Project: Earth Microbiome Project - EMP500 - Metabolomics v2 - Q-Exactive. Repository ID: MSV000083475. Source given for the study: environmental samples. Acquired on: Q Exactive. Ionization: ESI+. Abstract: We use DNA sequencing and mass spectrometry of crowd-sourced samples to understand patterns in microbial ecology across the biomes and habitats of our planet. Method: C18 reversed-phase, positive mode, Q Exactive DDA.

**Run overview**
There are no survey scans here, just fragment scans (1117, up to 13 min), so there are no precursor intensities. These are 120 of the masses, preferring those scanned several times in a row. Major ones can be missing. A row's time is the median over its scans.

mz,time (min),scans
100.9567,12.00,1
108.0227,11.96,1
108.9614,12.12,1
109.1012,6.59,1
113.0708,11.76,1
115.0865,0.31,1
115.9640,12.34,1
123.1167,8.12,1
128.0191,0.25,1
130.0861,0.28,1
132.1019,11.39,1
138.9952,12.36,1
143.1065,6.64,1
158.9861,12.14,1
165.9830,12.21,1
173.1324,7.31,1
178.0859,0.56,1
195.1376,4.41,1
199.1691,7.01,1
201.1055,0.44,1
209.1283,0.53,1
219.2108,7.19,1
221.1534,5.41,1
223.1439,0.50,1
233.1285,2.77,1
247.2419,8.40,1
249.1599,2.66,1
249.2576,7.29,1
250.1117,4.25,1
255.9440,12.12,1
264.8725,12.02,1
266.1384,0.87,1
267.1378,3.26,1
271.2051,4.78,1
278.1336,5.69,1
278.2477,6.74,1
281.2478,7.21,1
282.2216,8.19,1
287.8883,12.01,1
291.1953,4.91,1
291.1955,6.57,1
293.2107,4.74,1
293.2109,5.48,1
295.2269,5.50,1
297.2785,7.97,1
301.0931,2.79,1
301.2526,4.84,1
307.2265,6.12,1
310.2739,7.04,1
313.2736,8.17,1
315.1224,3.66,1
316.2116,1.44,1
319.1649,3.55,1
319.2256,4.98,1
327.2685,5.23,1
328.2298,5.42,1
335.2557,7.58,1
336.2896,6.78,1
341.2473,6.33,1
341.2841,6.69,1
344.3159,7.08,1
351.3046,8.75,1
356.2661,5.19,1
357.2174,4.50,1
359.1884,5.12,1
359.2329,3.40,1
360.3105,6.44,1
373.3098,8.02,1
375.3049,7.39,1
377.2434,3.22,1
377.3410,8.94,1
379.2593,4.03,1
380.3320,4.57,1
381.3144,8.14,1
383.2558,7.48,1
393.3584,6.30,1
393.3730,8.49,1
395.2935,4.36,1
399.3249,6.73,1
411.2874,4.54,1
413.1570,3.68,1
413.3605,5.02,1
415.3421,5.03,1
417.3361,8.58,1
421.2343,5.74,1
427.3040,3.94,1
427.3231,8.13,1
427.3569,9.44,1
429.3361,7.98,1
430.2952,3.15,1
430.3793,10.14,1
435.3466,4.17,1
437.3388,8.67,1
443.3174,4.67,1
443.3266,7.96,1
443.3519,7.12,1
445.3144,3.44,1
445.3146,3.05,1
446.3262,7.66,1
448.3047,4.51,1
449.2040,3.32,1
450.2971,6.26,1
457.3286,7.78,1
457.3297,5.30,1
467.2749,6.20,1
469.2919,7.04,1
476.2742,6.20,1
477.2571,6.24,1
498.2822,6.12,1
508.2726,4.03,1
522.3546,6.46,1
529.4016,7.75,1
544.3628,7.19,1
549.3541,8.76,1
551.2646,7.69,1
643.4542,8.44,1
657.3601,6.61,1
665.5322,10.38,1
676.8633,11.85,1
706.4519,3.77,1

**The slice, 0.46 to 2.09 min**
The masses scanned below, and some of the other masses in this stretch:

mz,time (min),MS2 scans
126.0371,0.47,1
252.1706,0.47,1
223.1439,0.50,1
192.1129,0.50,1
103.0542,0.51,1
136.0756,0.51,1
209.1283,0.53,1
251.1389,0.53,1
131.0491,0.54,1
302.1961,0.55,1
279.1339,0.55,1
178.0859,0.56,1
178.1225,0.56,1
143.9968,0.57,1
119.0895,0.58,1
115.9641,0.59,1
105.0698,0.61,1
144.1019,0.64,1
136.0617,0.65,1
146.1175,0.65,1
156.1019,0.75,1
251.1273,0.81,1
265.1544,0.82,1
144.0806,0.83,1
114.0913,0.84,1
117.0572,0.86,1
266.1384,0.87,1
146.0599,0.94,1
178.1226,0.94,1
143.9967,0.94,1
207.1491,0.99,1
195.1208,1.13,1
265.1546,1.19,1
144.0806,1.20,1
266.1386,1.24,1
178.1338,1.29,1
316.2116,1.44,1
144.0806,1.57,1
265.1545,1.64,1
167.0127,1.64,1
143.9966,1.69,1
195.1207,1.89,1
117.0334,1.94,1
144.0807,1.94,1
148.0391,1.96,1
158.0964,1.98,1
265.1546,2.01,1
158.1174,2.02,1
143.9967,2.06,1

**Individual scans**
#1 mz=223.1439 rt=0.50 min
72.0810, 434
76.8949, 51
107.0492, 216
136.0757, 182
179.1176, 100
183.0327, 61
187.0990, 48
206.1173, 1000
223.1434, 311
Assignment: The ion is C12H19N2O2+. Confidence 1.00.
Peaks:
  223.1434: precursor
  206.1173: C12H16NO2+
  179.1176: C10H15N2O+
  136.0757: C8H10NO+
  107.0492: C7H7O+
  72.0810: C4H10N+

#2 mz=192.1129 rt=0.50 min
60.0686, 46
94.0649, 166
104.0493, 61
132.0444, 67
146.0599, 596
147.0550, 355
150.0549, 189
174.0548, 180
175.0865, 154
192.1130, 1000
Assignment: The ion is C10H14N3O+. Confidence 0.96.
Peaks:
  192.1130: precursor
  175.0865: C10H11N2O+
  147.0550: C8H7N2O+
  146.0599: C9H8NO+
  132.0444: C8H6NO+
  104.0493: C7H6N+
  94.0649: C6H8N+
Structure candidates for C10H13N3O [M+H]+, most likely first:
  0.24 3-(2-hydrazinylethyl)-1H-indol-5-ol, NNCCc1c[nH]c2ccc(O)cc12
  0.76 something else

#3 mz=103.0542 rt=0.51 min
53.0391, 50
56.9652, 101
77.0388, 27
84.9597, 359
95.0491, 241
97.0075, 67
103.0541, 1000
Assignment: The ion is C8H7+. This scan alone may not settle the call.

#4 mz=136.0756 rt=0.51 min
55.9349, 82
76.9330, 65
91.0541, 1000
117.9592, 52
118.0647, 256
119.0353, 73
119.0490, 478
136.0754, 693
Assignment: The ion is C8H10NO+. Confidence 1.00.
Peaks:
  136.0754: precursor
  119.0490: C8H7O+
  118.0647: C8H8N+
  91.0541: C7H7+

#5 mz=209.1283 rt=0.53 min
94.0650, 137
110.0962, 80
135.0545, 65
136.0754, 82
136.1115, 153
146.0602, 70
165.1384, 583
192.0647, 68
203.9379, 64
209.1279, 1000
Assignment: The ion is C11H17N2O2+. Confidence 0.98.
Peaks:
  209.1279: precursor
  165.1384: C10H17N2+
  146.0602: C9H8NO+
  136.1115: C9H14N+
  136.0754: C8H10NO+
  135.0545: C7H7N2O+
  110.0962: C7H12N+
  94.0650: C6H8N+

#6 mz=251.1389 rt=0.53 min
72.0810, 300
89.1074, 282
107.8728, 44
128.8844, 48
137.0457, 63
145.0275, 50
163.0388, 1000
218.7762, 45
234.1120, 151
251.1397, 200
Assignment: Best structure, with high confidence: Caffeoyl putrescin, NCCCCNC(=O)C=Cc1ccc(O)c(O)c1 (C13H18N2O3, [M+H]+). Confidence 0.98. Class: Cinnamic acids and derivatives.
Peaks:
  251.1397: precursor
  234.1120: C13H16NO3+
  163.0388: C9H7O3+ caffeoyl acylium
  89.1074: C4H13N2+ (piece *NCCCCN)
  72.0810: C4H10N+ (piece *CCCCN)
Structure candidates for C13H18N2O3 [M+H]+, most likely first:
  0.98 Caffeoyl putrescin, NCCCCNC(=O)C=Cc1ccc(O)c(O)c1
  0.02 something else

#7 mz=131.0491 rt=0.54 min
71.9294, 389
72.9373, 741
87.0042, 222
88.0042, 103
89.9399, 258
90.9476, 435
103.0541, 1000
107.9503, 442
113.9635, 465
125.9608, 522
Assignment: Tentatively Cinnamic acid, O=C(O)C=Cc1ccccc1 (C9H8O2, [M+H-H2O]+). Much of the strong signal is not assigned to this ion.

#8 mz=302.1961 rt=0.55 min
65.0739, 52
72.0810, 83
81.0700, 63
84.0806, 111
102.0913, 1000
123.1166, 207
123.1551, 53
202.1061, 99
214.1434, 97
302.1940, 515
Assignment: Ranked ion formulas (unconfirmed): C15H28NO5+ 0.86. The first would be C15H27NO5 as [M+H]+. Assuming C15H28NO5+: fragment formulas: 214.1434 C11H20NO3+, 123.1166 C9H15+, 102.0913 C5H12NO+, 84.0806 C5H10N+, 81.0700 C6H9+, 72.0810 C4H10N+.

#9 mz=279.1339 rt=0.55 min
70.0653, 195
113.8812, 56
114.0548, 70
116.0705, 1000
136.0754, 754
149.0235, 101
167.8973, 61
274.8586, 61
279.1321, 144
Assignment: [M+H]+, C14H18N2O4, NC(Cc1ccc(O)cc1)C(=O)N1CCCC1C(=O)O, tyrosyl-proline [level 2].
Peaks:
  279.1321: precursor
  149.0235: C8H5O3+
  136.0754: C8H10NO+ tyrosine immonium
  116.0705: C5H10NO2+ (piece *N1CCCC1C(=O)O)
  114.0548: C5H8NO2+ (piece *N1CCCC1C(=O)O)
  70.0653: C4H8N+ pyrrolinium (proline/pyrrolidine immonium)

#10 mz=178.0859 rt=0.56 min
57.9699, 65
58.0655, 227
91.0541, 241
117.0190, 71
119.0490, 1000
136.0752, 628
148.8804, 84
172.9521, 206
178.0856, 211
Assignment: The ion is C10H12NO2+. Confidence 1.00.
Peaks:
  178.0856: precursor
  136.0752: C8H10NO+
  119.0490: C8H7O+
  91.0541: C7H7+
  58.0655: C3H8N+

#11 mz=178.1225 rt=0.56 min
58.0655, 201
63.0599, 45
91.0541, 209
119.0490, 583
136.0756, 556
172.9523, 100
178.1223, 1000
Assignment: The ion is C11H16NO+. Confidence 1.00.
Peaks:
  178.1223: precursor
  136.0756: C8H10NO+
  119.0490: C8H7O+
  91.0541: C7H7+
  58.0655: C3H8N+
Structure candidates for C11H16NO [M]+, most likely first:
  0.24 (2-formylphenyl)methyl-trimethylazanium, C[N+](C)(C)Cc1ccccc1C=O
  0.14 trimethyl(phenacyl)azanium, C[N+](C)(C)CC(=O)c1ccccc1
  0.10 (3-formylphenyl)methyl-trimethylazanium, C[N+](C)(C)Cc1cccc(C=O)c1
  0.06 (4-formylphenyl)methyl-trimethylazanium, C[N+](C)(C)Cc1ccc(C=O)cc1
  0.46 something else

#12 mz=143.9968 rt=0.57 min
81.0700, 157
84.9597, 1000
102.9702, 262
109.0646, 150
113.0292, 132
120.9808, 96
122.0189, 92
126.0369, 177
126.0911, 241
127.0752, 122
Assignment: Likely calcium adduct ion: CaC4H5N2Na+. This scan alone may not settle the call. Confidence 0.78.

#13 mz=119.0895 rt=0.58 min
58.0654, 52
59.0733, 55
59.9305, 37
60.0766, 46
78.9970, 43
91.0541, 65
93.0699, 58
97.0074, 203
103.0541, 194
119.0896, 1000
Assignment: No confident match or formula.

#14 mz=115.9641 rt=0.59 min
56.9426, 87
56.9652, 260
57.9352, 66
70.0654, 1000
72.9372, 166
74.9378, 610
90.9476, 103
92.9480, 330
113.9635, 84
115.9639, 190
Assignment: Likely inorganic or metal-containing ion. This scan alone may not settle the call. Confidence 0.78.

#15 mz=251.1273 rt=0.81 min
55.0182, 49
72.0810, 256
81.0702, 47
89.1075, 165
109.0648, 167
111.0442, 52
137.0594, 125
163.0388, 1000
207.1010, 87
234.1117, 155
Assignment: Likely formula C14H18O4 ([M+H]+, ion C14H19O4+). Confidence 0.91.
Peaks:
  207.1010: C12H15O3+
  163.0388: C9H7O3+
  137.0594: C8H9O2+
  111.0442: C6H7O2+
  109.0648: C7H9O+
  81.0702: C6H9+
  55.0182: C3H3O+
Structure candidates for C14H18O4 [M+H]+, most likely first:
  0.38 1-(3,4-dihydroxyphenyl)-5-hydroxyoct-1-en-3-one, CCCC(O)CC(=O)C=Cc1ccc(O)c(O)c1
  0.03 1-(3,4-dihydroxyphenyl)-8-hydroxyoct-1-en-3-one, O=C(C=Cc1ccc(O)c(O)c1)CCCCCO
  0.59 something else

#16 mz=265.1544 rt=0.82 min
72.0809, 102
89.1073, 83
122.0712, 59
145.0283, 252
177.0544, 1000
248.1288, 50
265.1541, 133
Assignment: [M+H]+, C14H20N2O3, COc1cc(C=CC(=O)NCCCCN)ccc1O, Feruloylputrescine [level 2].
Peaks:
  265.1541: precursor
  248.1288: C14H18NO3+
  177.0544: C10H9O3+ feruloyl acylium
  145.0283: C9H5O2+
  89.1073: C4H13N2+ (piece *NCCCCN)
  72.0809: C4H10N+ (piece *CCCCN)

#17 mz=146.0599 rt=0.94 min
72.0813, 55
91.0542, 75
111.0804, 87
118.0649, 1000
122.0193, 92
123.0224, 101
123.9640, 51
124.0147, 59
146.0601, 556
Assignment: The ion is C9H8NO+. Confidence 1.00.
Peaks:
  146.0601: precursor
  118.0649: C8H8N+
  91.0542: C7H7+

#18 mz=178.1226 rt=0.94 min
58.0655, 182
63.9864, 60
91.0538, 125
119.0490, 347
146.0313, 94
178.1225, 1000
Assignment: Likely formula C11H15NO ([M+H]+, ion C11H16NO+). Confidence 0.93.
Peaks:
  178.1225: precursor
  119.0490: C8H7O+
  91.0538: C7H7+
  58.0655: C3H8N+
Structure candidates for C11H16NO [M]+, most likely first:
  0.15 trimethyl(phenacyl)azanium, C[N+](C)(C)CC(=O)c1ccccc1
  0.06 [(E)-2-(4-hydroxyphenyl)ethenyl]-trimethylazanium, C[N+](C)(C)C=Cc1ccc(O)cc1
  0.04 (3-formylphenyl)methyl-trimethylazanium, C[N+](C)(C)Cc1cccc(C=O)c1
  0.75 something else

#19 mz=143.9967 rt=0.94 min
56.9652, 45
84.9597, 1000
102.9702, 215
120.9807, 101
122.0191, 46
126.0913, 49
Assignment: Likely inorganic or metal-containing ion. Confidence 0.80.

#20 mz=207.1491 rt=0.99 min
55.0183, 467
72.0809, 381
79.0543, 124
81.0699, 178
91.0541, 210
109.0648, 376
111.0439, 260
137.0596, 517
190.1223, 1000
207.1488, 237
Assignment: Likely formula C12H18N2O ([M+H]+, ion C12H19N2O+). Confidence 0.99.
Peaks:
  207.1488: precursor
  190.1223: C12H16NO+
  109.0648: C7H9O+
  91.0541: C7H7+
  81.0699: C6H9+
  79.0543: C6H7+
  72.0809: C4H10N+
  55.0183: C3H3O+
Structure candidates for C12H18N2O [M+H]+, most likely first:
  0.20 N-(4-aminobutyl)-2-phenylacetamide, NCCCCNC(=O)Cc1ccccc1 (in silico)
  0.03 N-(4-aminobutyl)-4-methylbenzamide, Cc1ccc(C(=O)NCCCCN)cc1 (in silico)
  0.77 something else

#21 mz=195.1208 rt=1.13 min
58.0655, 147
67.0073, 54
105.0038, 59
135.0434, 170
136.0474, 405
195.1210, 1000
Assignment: Best ion formula, uncertain: C11H16NO2+. The selected precursor is its M+1 isotope peak.

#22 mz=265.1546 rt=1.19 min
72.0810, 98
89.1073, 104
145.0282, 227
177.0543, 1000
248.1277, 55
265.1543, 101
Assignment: Level 2: Feruloylputrescine | C14H20N2O3 | [M+H]+ | COc1cc(C=CC(=O)NCCCCN)ccc1O.
Peaks:
  265.1543: precursor
  248.1277: C14H18NO3+
  177.0543: C10H9O3+ feruloyl acylium
  145.0282: C9H5O2+
  89.1073: C4H13N2+ (piece *NCCCCN)
  72.0810: C4H10N+ (piece *CCCCN)

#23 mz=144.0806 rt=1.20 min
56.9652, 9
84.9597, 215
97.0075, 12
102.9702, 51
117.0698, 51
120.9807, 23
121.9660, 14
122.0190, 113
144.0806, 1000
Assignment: The ion is C10H10N+. This scan alone may not settle the call.

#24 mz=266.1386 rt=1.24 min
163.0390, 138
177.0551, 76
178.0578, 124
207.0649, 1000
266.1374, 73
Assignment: Likely formula C14H20NO4 ([M]+, ion C14H20NO4+). Confidence 0.97. Class: Cinnamic acids and derivatives.
Peaks:
  266.1374: precursor
  207.0649: C11H11O4+
  177.0551: C10H9O3+
  163.0390: C9H7O3+
Structure candidates for C14H20NO4 [M]+, most likely first:
  0.22 Caffeoylcholine, C[N+](C)(C)CCOC(=O)C=Cc1ccc(O)c(O)c1
  0.78 something else

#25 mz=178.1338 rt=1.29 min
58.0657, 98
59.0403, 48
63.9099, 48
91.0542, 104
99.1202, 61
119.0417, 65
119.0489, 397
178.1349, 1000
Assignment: The ion is C10H16N3+. This scan alone may not settle the call.

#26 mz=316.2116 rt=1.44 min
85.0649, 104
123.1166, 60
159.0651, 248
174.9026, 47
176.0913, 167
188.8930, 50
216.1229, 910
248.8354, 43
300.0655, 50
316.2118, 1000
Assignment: Tentatively COC(=O)CCC(=O)OCCN1C(C)(C)CC(O)CC1(C)C (C16H29NO5, [M+H]+). Confidence 0.64.
Peaks:
  316.2118: precursor
  216.1229: C10H18NO4+
  176.0913: C7H14NO4+
  159.0651: C7H11O4+
  123.1166: C9H15+
  85.0649: C5H9O+
Structure candidates for C16H29NO5 [M+H]+, most likely first:
  0.64 COC(=O)CCC(=O)OCCN1C(C)(C)CC(O)CC1(C)C
  0.06 C=C(CC(=O)OC)OOCCN1C(C)(C)CC(O)CC1(C)C
  0.03 COC(=O)CCC(=O)OCCN1C(C)(C)CCC(O)C1(C)C
  0.27 something else

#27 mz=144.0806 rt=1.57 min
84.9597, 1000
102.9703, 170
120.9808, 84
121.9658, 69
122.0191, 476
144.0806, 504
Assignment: The ion is C10H10N+. This scan alone may not settle the call. Much of the strong signal is not assigned to this ion.

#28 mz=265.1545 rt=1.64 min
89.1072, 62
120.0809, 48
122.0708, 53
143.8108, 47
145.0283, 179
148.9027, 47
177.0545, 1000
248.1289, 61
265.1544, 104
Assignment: Likely Feruloylputrescine, COc1cc(C=CC(=O)NCCCCN)ccc1O (C14H20N2O3, [M+H]+). Confidence 0.84.
Peaks:
  265.1544: precursor
  248.1289: C14H18NO3+
  177.0545: C10H9O3+ feruloyl acylium
  145.0283: C9H5O2+
  120.0809: C8H10N+
  89.1072: C4H13N2+ (piece *NCCCCN)
Structure candidates for C14H20N2O3 [M+H]+, most likely first:
  0.84 Feruloylputrescine, COc1cc(C=CC(=O)NCCCCN)ccc1O
  0.16 something else

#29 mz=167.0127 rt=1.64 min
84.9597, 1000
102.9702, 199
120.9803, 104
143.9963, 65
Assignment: Likely inorganic or metal-containing ion. Confidence 0.80.

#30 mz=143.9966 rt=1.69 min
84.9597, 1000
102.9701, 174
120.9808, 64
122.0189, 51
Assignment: Likely inorganic or metal-containing ion. Confidence 0.80.

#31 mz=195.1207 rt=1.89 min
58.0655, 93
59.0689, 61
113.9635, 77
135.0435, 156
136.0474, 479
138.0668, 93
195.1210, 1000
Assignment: Best ion formula, uncertain: C11H16NO2+. The selected precursor is its M+1 isotope peak.

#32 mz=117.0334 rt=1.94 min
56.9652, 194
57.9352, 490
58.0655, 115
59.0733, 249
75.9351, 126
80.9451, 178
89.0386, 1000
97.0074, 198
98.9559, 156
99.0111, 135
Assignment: Best ion formula, uncertain: C8H5O+.

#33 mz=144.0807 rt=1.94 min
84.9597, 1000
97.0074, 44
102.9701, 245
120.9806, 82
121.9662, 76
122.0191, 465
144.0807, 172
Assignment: Best ion formula, uncertain: C10H10N+. May be an in-source fragment. Much of the strong signal is not assigned to this ion.

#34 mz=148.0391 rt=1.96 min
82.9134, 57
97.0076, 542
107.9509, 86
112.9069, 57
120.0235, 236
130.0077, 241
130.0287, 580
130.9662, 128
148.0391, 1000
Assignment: Likely formula C8H5NO2 ([M+H]+, ion C8H6NO2+).

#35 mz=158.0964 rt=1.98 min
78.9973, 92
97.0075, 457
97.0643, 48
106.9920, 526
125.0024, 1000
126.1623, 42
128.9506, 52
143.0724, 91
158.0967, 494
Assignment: The ion is C11H12N+. This scan alone may not settle the call. Much of the strong signal is not assigned to this ion.

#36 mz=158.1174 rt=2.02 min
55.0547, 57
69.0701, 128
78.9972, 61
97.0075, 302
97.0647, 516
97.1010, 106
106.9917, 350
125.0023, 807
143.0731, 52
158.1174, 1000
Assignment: The ion is C8H16NO2+. This scan alone may not settle the call.

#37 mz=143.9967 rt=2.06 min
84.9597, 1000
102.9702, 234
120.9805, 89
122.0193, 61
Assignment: Likely inorganic or metal-containing ion. Confidence 0.80.

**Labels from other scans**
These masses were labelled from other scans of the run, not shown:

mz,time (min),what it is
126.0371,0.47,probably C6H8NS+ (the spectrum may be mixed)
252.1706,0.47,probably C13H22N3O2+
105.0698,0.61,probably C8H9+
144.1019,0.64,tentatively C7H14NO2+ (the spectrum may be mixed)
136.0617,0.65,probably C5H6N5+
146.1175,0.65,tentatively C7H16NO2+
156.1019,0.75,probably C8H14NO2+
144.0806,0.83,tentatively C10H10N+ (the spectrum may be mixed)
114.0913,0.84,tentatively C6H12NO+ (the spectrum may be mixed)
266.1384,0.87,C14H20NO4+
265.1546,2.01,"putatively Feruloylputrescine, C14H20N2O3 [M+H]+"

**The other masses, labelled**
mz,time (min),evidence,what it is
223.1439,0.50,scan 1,C12H19N2O2+
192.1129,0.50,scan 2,C10H14N3O+
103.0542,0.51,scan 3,probably C8H7+
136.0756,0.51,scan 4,C8H10NO+
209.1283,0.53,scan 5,C11H17N2O2+
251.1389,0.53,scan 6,"Caffeoyl putrescin, C13H18N2O3 [M+H]+"
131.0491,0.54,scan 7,"tentatively Cinnamic acid, C9H8O2 [M+H-H2O]+ (the spectrum may be mixed)"
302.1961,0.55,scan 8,unlabelled
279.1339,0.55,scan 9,"putatively tyrosyl-proline, C14H18N2O4 [M+H]+"
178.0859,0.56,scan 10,C10H12NO2+
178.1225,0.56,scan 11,C11H16NO+
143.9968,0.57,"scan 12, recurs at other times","probably a calcium adduct ion (perhaps background, or a peak's tail)"
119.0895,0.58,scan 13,unlabelled
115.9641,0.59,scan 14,probably an inorganic or metal-containing ion
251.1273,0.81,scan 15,probably C14H18O4 [M+H]+
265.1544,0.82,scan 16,"putatively Feruloylputrescine, C14H20N2O3 [M+H]+"
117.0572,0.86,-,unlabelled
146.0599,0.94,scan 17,C9H8NO+
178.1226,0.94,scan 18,probably C11H15NO [M+H]+
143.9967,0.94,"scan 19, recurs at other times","probably an inorganic or metal-containing ion (perhaps background, or a peak's tail)"
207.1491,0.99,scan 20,probably C12H18N2O [M+H]+
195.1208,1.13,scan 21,perhaps an isotope peak of C11H16NO2+
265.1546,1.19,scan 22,"putatively Feruloylputrescine, C14H20N2O3 [M+H]+"
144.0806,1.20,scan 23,probably C10H10N+
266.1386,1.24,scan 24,probably C14H20NO4 [M]+
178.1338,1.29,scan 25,probably C10H16N3+
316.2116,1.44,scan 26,"tentatively COC(=O)CCC(=O)OCCN1C(C)(C)CC(O)CC1(C)C, C16H29NO5 [M+H]+, usually a lab contaminant"
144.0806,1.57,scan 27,probably C10H10N+ (the spectrum may be mixed)
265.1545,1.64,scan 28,"likely Feruloylputrescine, C14H20N2O3 [M+H]+"
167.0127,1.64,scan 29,probably an inorganic or metal-containing ion
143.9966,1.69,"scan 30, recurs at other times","probably an inorganic or metal-containing ion (perhaps background, or a peak's tail)"
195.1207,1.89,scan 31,perhaps an isotope peak of C11H16NO2+
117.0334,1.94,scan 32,tentatively C8H5O+
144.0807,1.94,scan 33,tentatively C10H10N+ (the spectrum may be mixed)
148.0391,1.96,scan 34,probably C8H5NO2 [M+H]+
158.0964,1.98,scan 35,probably C11H12N+ (the spectrum may be mixed)
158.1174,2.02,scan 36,probably C8H16NO2+
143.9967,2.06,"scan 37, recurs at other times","probably an inorganic or metal-containing ion (perhaps background, or a peak's tail)"